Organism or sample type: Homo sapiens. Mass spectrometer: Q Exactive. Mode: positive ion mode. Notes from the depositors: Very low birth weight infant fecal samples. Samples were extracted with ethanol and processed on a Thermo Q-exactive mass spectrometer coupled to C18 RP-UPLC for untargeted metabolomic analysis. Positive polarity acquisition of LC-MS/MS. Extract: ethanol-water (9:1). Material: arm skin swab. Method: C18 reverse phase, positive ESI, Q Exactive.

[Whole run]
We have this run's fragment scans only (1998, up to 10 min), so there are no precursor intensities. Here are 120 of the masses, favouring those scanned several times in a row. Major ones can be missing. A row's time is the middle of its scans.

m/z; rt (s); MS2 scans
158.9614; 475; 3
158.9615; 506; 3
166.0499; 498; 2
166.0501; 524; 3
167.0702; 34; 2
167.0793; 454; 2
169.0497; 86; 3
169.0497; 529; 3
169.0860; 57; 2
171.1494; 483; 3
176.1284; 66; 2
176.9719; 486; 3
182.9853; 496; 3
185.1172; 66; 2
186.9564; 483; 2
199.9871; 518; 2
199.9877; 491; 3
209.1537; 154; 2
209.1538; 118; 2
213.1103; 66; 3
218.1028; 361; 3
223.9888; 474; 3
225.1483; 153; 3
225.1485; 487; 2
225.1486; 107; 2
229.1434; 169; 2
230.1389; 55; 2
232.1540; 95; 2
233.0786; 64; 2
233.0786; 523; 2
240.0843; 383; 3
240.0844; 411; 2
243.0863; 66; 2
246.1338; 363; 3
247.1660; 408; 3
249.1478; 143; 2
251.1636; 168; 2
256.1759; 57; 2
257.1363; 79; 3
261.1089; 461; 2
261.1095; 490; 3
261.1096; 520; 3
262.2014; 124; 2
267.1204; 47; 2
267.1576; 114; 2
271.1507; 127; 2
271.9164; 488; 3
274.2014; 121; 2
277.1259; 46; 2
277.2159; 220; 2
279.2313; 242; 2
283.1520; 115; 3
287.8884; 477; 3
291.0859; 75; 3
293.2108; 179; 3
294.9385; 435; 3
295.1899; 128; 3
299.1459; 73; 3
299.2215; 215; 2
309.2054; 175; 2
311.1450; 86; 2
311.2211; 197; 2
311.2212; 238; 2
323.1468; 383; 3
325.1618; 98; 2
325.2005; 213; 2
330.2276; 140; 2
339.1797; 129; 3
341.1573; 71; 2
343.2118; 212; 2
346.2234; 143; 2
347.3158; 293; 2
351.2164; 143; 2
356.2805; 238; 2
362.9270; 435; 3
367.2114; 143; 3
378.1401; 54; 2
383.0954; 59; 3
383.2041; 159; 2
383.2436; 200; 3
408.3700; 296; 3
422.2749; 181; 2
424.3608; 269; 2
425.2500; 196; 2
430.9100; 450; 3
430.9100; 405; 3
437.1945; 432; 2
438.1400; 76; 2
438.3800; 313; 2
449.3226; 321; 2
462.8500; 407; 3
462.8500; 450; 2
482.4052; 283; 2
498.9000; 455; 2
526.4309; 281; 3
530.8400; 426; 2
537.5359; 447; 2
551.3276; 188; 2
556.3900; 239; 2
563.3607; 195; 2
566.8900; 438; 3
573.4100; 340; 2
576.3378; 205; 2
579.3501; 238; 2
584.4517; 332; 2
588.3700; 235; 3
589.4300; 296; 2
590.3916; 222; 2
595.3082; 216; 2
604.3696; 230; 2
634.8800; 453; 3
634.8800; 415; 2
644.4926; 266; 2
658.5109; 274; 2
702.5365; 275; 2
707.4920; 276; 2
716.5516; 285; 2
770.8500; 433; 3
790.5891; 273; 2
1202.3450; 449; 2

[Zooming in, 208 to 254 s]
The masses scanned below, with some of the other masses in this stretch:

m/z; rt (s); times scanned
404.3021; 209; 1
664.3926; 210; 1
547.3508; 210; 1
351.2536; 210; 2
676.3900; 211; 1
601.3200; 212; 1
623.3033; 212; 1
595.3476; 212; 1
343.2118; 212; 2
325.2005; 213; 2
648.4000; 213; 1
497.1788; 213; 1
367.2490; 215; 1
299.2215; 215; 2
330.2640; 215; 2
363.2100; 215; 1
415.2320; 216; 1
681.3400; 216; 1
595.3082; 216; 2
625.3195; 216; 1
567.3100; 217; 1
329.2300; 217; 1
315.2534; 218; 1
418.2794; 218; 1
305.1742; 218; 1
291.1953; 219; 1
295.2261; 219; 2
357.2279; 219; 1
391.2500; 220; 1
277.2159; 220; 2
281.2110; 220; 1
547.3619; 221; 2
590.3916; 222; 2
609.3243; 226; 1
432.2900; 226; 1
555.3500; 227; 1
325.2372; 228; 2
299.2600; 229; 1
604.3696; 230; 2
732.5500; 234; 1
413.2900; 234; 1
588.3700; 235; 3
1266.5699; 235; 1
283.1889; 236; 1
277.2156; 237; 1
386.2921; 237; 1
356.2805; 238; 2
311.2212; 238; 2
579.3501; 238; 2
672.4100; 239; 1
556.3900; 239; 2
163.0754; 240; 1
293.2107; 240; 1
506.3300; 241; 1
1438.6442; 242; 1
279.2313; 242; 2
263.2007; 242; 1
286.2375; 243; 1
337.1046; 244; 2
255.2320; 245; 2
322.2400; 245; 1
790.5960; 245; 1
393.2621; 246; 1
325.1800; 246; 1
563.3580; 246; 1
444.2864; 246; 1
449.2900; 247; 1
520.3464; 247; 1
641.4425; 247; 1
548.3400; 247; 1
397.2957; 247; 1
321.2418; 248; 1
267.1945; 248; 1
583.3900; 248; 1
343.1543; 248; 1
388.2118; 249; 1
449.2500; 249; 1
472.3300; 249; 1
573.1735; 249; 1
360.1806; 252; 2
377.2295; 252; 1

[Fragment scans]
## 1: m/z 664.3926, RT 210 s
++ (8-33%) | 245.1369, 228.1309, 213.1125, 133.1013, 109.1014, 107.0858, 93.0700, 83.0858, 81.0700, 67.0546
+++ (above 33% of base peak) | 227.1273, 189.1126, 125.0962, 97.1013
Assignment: Likely formula C32H54O13 ([M+NH4]+, ion C32H58NO13+).
Peaks:
245.1369 C12H21O5+
227.1273 C12H19O4+
213.1125 C11H17O4+
189.1126 C9H17O4+
133.1013 C10H13+
109.1014 C8H13+
107.0858 C8H11+
97.1013 C7H13+
93.0700 C7H9+
83.0858 C6H11+
81.0700 C6H9+
67.0546 C5H7+

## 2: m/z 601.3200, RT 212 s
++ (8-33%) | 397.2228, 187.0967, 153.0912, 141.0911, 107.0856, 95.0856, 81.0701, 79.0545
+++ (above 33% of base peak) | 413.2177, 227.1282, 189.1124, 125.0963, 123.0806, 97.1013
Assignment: Likely formula C30H48O12 ([M+H]+, ion C30H49O12+). This scan alone may not settle the call.
Peaks:
413.2177 C21H33O8+
397.2228 C21H33O7+
227.1282 C12H19O4+
189.1124 C9H17O4+
187.0967 C9H15O4+
153.0912 C9H13O2+
141.0911 C8H13O2+
107.0856 C8H11+
97.1013 C7H13+
95.0856 C7H11+
81.0701 C6H9+
79.0545 C6H7+

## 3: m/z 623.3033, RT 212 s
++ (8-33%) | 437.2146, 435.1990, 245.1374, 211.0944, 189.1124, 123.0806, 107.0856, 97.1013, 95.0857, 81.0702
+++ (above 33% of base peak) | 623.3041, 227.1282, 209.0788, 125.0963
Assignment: Appears at about the same time as scan 2, and together they fit one molecule, C30H48O12, as [M+H]+ there and [M+Na]+ here. The ion is then C30H48NaO12+.
Peaks:
623.3041 C30H48NaO12+ precursor
227.1282 C12H19O4+
211.0944 C9H16NaO4+
209.0788 C9H14NaO4+
189.1124 C9H17O4+
107.0856 C8H11+
97.1013 C7H13+
95.0857 C7H11+
81.0702 C6H9+

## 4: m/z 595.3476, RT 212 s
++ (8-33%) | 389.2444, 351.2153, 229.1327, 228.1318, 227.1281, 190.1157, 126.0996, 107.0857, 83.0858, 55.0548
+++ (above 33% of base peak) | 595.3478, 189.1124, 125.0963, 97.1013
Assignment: Ion formula probably C32H51O10+. This scan alone may not settle the call.
Peaks:
595.3478 C32H51O10+ precursor
351.2153 C20H31O5+
227.1281 C12H19O4+
189.1124 C9H17O4+
107.0857 C8H11+
97.1013 C7H13+
83.0858 C6H11+
55.0548 C4H7+

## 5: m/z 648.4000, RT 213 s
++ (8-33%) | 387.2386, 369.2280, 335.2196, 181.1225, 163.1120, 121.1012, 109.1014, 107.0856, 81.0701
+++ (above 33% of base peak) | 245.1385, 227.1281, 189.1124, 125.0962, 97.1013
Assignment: Likely formula C32H54O12 ([M+NH4]+, ion C32H58NO12+).
Peaks:
387.2386 C20H35O7+
369.2280 C20H33O6+
245.1385 C12H21O5+
227.1281 C12H19O4+
189.1124 C9H17O4+
181.1225 C11H17O2+
163.1120 C11H15O+
109.1014 C8H13+
107.0856 C8H11+
97.1013 C7H13+
81.0701 C6H9+

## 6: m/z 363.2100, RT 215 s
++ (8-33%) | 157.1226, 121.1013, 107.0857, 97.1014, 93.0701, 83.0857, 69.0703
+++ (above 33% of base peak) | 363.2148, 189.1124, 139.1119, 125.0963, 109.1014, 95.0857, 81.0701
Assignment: Low-mass fragments fit 109.1014 C8H13+, 107.0857 C8H11+, 97.1014 C7H13+, 95.0857 C7H11+, 93.0701 C7H9+, 83.0857 C6H11+, 81.0701 C6H9+, 69.0703 C5H9+.

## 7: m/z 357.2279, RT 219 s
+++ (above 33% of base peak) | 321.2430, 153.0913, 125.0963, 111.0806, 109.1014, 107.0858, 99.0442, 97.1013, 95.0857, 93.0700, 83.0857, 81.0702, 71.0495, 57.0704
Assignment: Composition C19H33O6+; not identified further. Another ion of the same compound would help confirm this.
Peaks:
153.0913 C9H13O2+
111.0806 C7H11O+
109.1014 C8H13+
107.0858 C8H11+
99.0442 C5H7O2+
97.1013 C7H13+
95.0857 C7H11+
93.0700 C7H9+
83.0857 C6H11+
81.0702 C6H9+
71.0495 C4H7O+
57.0704 C4H9+

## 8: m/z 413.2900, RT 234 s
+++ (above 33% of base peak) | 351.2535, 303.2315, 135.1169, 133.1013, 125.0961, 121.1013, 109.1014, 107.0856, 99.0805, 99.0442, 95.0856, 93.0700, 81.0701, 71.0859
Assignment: Likely formula C23H40O6 ([M+H]+, ion C23H41O6+).
Peaks:
351.2535 C21H35O4+
303.2315 C20H31O2+
135.1169 C10H15+
133.1013 C10H13+
109.1014 C8H13+
107.0856 C8H11+
99.0805 C6H11O+
99.0442 C5H7O2+
95.0856 C7H11+
93.0700 C7H9+
81.0701 C6H9+
71.0859 C5H11+

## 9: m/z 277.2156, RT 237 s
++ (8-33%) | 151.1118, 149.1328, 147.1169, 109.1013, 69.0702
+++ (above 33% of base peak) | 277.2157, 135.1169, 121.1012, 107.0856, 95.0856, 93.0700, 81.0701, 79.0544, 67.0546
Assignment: Composition C16H30NaO2+; not identified further. Another ion of the same compound would help confirm this.
Peaks:
277.2157 C16H30NaO2+ precursor
151.1118 C10H15O+
149.1328 C11H17+
147.1169 C11H15+
135.1169 C10H15+
109.1013 C8H13+
107.0856 C8H11+
95.0856 C7H11+
93.0700 C7H9+
81.0701 C6H9+
79.0544 C6H7+
69.0702 C5H9+
67.0546 C5H7+

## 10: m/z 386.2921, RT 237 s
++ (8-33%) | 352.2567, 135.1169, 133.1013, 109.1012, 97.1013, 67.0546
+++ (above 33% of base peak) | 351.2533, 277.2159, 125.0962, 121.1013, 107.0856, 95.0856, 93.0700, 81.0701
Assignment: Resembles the [M+NH4]+ spectrum of MG 18:2 (m/z 372.3108); the precursor differs by +O -H2. Likely C21H36O5, observed as [M+NH4]+. The scaffold is a hypothesis.
Peaks:
351.2533 C21H35O4+
277.2159 C18H29O2+
135.1169 C10H15+
133.1013 C10H13+
109.1012 C8H13+
107.0856 C8H11+
97.1013 C7H13+
95.0856 C7H11+
93.0700 C7H9+
81.0701 C6H9+

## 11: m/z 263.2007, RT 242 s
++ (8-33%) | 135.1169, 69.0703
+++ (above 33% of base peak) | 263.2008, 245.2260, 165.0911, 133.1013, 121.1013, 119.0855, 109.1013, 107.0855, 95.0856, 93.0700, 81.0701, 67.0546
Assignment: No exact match. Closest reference: b-Caryophyllene oxide, C=C1CCC2OC2(C)CCC2C1CC2(C)C ([M+H]+ 221.1900), shifted by +42.0106 (+C2H2O). Likely C17H26O2, observed as [M+H]+. The scaffold is a hypothesis.
Peaks:
263.2008 C17H27O2+ precursor
165.0911 C10H13O2+
135.1169 C10H15+
133.1013 C10H13+
119.0855 C9H11+
109.1013 C8H13+
107.0855 C8H11+
95.0856 C7H11+
93.0700 C7H9+
81.0701 C6H9+
69.0703 C5H9+
67.0546 C5H7+

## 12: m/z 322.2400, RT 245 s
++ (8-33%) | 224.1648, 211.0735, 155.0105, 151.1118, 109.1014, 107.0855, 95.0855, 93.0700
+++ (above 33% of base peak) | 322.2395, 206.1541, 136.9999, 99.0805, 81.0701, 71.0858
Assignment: Composition C19H32NO3+; not identified further.
Peaks:
322.2395 C19H32NO3+ precursor
224.1648 C13H22NO2+
206.1541 C13H20NO+
151.1118 C10H15O+
109.1014 C8H13+
107.0855 C8H11+
99.0805 C6H11O+
95.0855 C7H11+
93.0700 C7H9+
81.0701 C6H9+
71.0858 C5H11+

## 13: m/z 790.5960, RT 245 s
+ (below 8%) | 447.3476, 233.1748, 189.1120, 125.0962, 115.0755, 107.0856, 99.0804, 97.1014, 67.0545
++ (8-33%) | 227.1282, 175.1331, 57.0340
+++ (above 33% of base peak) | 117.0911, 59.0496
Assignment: Low-mass fragments fit 59.0496 C3H7O+, 57.0340 C3H5O+.

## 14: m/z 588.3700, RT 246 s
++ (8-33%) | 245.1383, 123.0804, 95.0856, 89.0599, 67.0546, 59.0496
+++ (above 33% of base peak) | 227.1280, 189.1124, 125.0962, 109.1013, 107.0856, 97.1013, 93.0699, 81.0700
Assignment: Likely formula C30H50O10 ([M+NH4]+, ion C30H54NO10+).
Peaks:
245.1383 C12H21O5+
227.1280 C12H19O4+
189.1124 C9H17O4+
109.1013 C8H13+
107.0856 C8H11+
97.1013 C7H13+
95.0856 C7H11+
93.0699 C7H9+
89.0599 C4H9O2+
81.0700 C6H9+
67.0546 C5H7+
59.0496 C3H7O+

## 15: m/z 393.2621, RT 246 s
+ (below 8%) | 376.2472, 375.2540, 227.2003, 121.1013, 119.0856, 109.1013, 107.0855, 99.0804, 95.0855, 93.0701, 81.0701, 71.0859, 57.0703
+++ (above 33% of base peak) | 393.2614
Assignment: Ion formula probably C23H37O5+.
Peaks:
393.2614 C23H37O5+ precursor
375.2540 C23H35O4+
227.2003 C14H27O2+
119.0856 C9H11+
109.1013 C8H13+
107.0855 C8H11+
99.0804 C6H11O+
95.0855 C7H11+
93.0701 C7H9+
81.0701 C6H9+
71.0859 C5H11+
57.0703 C4H9+

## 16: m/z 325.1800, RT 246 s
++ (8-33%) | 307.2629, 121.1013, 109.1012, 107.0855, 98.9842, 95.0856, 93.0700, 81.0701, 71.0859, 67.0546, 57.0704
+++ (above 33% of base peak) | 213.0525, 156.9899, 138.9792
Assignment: Reads as metal adduct ion.

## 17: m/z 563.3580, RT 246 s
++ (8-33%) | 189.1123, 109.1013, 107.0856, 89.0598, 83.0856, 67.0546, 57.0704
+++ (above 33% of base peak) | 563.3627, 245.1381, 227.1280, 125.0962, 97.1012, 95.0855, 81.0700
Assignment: Low-mass fragments fit 109.1013 C8H13+, 107.0856 C8H11+, 97.1012 C7H13+, 95.0855 C7H11+, 89.0598 C4H9O2+, 83.0856 C6H11+, 81.0700 C6H9+, 67.0546 C5H7+, 57.0704 C4H9+. Commonly read as 89.0598 (polyethylene glycol unit), though other structures fit. Tentative formulas, best first: C32H51O8+, score 0.39.

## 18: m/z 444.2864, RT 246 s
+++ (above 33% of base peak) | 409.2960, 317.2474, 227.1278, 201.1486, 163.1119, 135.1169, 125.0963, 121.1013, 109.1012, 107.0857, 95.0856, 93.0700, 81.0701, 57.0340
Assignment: Low-mass fragments fit 135.1169 C10H15+, 109.1012 C8H13+, 107.0857 C8H11+, 95.0856 C7H11+, 93.0700 C7H9+, 81.0701 C6H9+, 57.0340 C3H5O+.

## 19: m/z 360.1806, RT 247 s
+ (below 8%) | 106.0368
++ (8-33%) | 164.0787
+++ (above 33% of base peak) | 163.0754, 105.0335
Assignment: [M+NH4]+ of C20H22O5; best candidate, uncertain: Di(propylene glycol) dibenzoate, CC(COCC(C)OC(=O)c1ccccc1)OC(=O)c1ccccc1.
Peaks:
163.0754 C10H11O2+
105.0335 C7H5O+
Chance of each structure for C20H22O5 [M+NH4]+:
63% Di(propylene glycol) dibenzoate, CC(COCC(C)OC(=O)c1ccccc1)OC(=O)c1ccccc1
14% 2-(2-benzoyloxypropoxy)propyl benzoate, CC(COC(=O)c1ccccc1)OCC(C)OC(=O)c1ccccc1
6% 2-(1-benzoyloxypropan-2-yloxy)propyl benzoate, CC(COC(=O)c1ccccc1)OC(C)COC(=O)c1ccccc1
4% 3-(3-benzoyloxypropoxy)propyl benzoate, O=C(OCCCOCCCOC(=O)c1ccccc1)c1ccccc1
13% none of these

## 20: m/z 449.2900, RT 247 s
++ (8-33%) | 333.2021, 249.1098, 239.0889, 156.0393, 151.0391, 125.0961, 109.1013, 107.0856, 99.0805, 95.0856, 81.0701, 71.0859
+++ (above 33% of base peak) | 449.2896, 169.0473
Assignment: Low-mass fragments fit 109.1013 C8H13+, 107.0856 C8H11+, 95.0856 C7H11+, 81.0701 C6H9+, 71.0859 C5H11+.

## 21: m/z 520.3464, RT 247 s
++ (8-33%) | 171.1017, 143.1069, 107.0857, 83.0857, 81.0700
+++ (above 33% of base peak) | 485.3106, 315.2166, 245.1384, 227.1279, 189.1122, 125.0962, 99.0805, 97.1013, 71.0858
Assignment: Likely formula C26H46O9 ([M+NH4]+, ion C26H50NO9+).
Peaks:
485.3106 C26H45O8+
315.2166 C17H31O5+
245.1384 C12H21O5+
227.1279 C12H19O4+
189.1122 C9H17O4+
171.1017 C9H15O3+
143.1069 C8H15O2+
107.0857 C8H11+
99.0805 C6H11O+
97.1013 C7H13+
83.0857 C6H11+
81.0700 C6H9+
71.0858 C5H11+

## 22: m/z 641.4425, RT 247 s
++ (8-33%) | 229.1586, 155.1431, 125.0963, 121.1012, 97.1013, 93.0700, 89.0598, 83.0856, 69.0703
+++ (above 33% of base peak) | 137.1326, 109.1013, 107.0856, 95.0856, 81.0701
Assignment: Low-mass fragments fit 137.1326 C10H17+, 109.1013 C8H13+, 107.0856 C8H11+, 97.1013 C7H13+, 95.0856 C7H11+, 93.0700 C7H9+, 89.0598 C4H9O2+, 83.0856 C6H11+, 81.0701 C6H9+, 69.0703 C5H9+. Commonly read as 89.0598 (polyethylene glycol unit), though other structures fit. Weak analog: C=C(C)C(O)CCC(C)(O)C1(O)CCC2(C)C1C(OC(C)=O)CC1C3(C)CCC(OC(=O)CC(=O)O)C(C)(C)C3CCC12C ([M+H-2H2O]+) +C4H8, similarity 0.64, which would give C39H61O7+.

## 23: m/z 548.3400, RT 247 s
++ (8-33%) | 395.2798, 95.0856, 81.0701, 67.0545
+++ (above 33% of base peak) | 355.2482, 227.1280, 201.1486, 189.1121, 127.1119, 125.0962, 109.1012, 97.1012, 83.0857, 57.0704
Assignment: Ion formula probably C27H50NO10+.
Peaks:
395.2798 C23H39O5+
355.2482 C20H35O5+
227.1280 C12H19O4+
201.1486 C11H21O3+
189.1121 C9H17O4+
127.1119 C8H15O+
109.1012 C8H13+
97.1012 C7H13+
95.0856 C7H11+
83.0857 C6H11+
81.0701 C6H9+
67.0545 C5H7+
57.0704 C4H9+

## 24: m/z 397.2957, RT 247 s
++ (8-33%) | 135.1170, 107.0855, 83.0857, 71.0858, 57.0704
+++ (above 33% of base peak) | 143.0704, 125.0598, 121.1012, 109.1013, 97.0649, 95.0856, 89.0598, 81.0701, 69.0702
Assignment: Ion formula probably C23H41O5+.
Peaks:
143.0704 C7H11O3+
135.1170 C10H15+
125.0598 C7H9O2+
109.1013 C8H13+
107.0855 C8H11+
97.0649 C6H9O+
95.0856 C7H11+
83.0857 C6H11+
81.0701 C6H9+
71.0858 C5H11+
69.0702 C5H9+
57.0704 C4H9+

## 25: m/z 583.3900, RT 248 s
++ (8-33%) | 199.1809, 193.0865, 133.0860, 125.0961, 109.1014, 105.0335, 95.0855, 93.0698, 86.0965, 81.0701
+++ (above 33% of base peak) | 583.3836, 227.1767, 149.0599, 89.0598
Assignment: Low-mass fragments fit 109.1014 C8H13+, 95.0855 C7H11+, 93.0698 C7H9+, 89.0598 C4H9O2+, 86.0965 C5H12N+, 81.0701 C6H9+. Commonly read as 89.0598 (polyethylene glycol unit), 86.0965 (leucine or isoleucine immonium), though other structures fit.

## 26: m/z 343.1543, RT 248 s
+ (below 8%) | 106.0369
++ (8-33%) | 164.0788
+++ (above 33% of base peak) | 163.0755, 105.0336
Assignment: [M+H]+ of C20H22O5; best candidate, uncertain: Di(propylene glycol) dibenzoate, CC(COCC(C)OC(=O)c1ccccc1)OC(=O)c1ccccc1.
Peaks:
163.0755 C10H11O2+
105.0336 C7H5O+
Chance of each structure for C20H22O5 [M+H]+:
61% Di(propylene glycol) dibenzoate, CC(COCC(C)OC(=O)c1ccccc1)OC(=O)c1ccccc1
11% 2-(2-benzoyloxypropoxy)propyl benzoate, CC(COC(=O)c1ccccc1)OCC(C)OC(=O)c1ccccc1
10% 3-(3-benzoyloxypropoxy)propyl benzoate, O=C(OCCCOCCCOC(=O)c1ccccc1)c1ccccc1
9% 2-(1-benzoyloxypropan-2-yloxy)propyl benzoate, CC(COC(=O)c1ccccc1)OC(C)COC(=O)c1ccccc1
9% none of these

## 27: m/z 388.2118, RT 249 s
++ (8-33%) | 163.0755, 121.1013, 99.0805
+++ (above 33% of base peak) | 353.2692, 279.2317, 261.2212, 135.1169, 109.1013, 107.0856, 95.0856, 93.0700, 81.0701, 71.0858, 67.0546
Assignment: Ion formula probably C22H30NO5+. This scan alone may not settle the call.
Peaks:
163.0755 C10H11O2+
135.1169 C10H15+
109.1013 C8H13+
107.0856 C8H11+
99.0805 C6H11O+
95.0856 C7H11+
93.0700 C7H9+
81.0701 C6H9+
71.0858 C5H11+
67.0546 C5H7+

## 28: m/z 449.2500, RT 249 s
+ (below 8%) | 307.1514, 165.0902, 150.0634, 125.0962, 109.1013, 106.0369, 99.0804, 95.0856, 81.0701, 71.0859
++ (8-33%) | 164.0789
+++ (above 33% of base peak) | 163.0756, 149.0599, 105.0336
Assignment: Ion formula probably C23H38NaO7+. Another ion of the same compound would help confirm this.
Peaks:
307.1514 C15H24NaO5+
163.0756 C10H11O2+
149.0599 C9H9O2+
105.0336 C7H5O+

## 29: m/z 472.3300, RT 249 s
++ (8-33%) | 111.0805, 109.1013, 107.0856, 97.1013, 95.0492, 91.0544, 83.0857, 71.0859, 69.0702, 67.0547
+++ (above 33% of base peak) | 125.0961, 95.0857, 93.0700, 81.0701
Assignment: Ion formula probably C25H46NO7+. The call may need more than this one scan.
Peaks:
111.0805 C7H11O+
109.1013 C8H13+
107.0856 C8H11+
97.1013 C7H13+
95.0857 C7H11+
95.0492 C6H7O+
93.0700 C7H9+
91.0544 C7H7+
83.0857 C6H11+
81.0701 C6H9+
71.0859 C5H11+
69.0702 C5H9+
67.0547 C5H7+

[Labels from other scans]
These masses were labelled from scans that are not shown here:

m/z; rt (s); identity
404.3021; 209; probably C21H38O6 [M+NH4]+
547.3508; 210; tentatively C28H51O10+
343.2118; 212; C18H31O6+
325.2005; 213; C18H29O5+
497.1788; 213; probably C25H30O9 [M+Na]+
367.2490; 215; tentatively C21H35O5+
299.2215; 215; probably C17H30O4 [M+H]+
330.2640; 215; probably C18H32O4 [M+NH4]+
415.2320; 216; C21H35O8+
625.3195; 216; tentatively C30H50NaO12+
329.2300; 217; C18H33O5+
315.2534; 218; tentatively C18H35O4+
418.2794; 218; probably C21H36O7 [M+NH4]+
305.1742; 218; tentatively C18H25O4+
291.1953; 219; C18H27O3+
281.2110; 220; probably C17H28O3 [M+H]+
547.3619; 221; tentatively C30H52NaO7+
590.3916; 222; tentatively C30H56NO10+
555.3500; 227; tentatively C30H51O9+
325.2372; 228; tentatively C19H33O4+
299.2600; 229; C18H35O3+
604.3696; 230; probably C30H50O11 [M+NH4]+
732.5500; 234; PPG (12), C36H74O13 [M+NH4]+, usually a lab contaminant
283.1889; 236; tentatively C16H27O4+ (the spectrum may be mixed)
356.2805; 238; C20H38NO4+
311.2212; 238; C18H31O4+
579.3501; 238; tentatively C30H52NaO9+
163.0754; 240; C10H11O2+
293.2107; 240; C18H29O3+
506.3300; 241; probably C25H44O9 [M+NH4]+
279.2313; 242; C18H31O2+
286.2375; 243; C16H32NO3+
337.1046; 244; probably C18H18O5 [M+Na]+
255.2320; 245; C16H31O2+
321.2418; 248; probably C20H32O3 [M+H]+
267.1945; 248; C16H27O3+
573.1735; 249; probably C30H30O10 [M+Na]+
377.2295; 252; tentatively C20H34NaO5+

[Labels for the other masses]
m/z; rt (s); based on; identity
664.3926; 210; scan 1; probably C32H54O13 [M+NH4]+
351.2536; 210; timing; probably [M+H-2H2O]+ of the molecule that gives 404.3021 (C21H38O6)
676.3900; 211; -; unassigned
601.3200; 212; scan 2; probably C30H48O12 [M+H]+
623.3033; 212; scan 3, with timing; probably [M+Na]+ of the molecule that gives 601.3200 (C30H48O12)
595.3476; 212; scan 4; tentatively C32H51O10+
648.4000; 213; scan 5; probably C32H54O12 [M+NH4]+
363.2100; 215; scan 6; unassigned
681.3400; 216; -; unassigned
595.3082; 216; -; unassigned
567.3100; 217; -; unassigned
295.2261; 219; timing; probably [M+H-H2O]+ of the molecule that gives 330.2640 (C18H32O4)
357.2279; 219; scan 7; probably C19H33O6+
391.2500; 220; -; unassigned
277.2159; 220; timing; probably [M+H-2H2O]+ of the molecule that gives 330.2640 (C18H32O4)
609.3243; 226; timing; probably [M+Na]+ of the molecule that gives 604.3696 (C30H50O11)
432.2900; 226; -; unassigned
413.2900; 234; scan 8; probably C23H40O6 [M+H]+
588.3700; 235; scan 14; probably C30H50O10 [M+NH4]+
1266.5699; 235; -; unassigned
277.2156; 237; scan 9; probably C16H30NaO2+
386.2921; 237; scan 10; probably C21H36O5 [M+NH4]+
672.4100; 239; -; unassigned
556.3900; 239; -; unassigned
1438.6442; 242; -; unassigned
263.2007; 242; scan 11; probably C17H26O2 [M+H]+
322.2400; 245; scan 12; C19H32NO3+
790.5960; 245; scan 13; unassigned
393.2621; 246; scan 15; tentatively C23H37O5+
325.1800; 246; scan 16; probably a metal adduct ion
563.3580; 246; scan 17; unassigned
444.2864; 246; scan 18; unassigned
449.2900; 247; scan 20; unassigned
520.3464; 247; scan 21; probably C26H46O9 [M+NH4]+
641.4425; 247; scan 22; unassigned
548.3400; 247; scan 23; tentatively C27H50NO10+
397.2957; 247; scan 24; tentatively C23H41O5+
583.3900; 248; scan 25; unassigned
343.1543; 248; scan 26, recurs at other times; tentatively Di(propylene glycol) dibenzoate, C20H22O5 [M+H]+, usually a lab contaminant (perhaps background, or a peak's tail)
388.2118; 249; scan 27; tentatively C22H30NO5+
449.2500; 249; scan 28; tentatively C23H38NaO7+
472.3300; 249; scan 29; tentatively C25H46NO7+
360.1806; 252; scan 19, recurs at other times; tentatively Di(propylene glycol) dibenzoate, C20H22O5 [M+NH4]+, usually a lab contaminant (perhaps background, or a peak's tail)

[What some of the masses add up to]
- At 209 s, 2 masses probably come from one molecule, C21H38O6: 404.3021 [M+NH4]+ and 351.2536 [M+H-2H2O]+.
- At 212 s, 2 masses probably come from one molecule, C30H48O12: 601.3200 [M+H]+ and 623.3033 [M+Na]+.
- At 215 s, 3 masses probably come from one molecule, C18H32O4: 330.2640 [M+NH4]+, 295.2261 [M+H-H2O]+ and 277.2159 [M+H-2H2O]+.
- At 230 s, 2 masses probably come from one molecule, C30H50O11: 604.3696 [M+NH4]+ and 609.3243 [M+Na]+.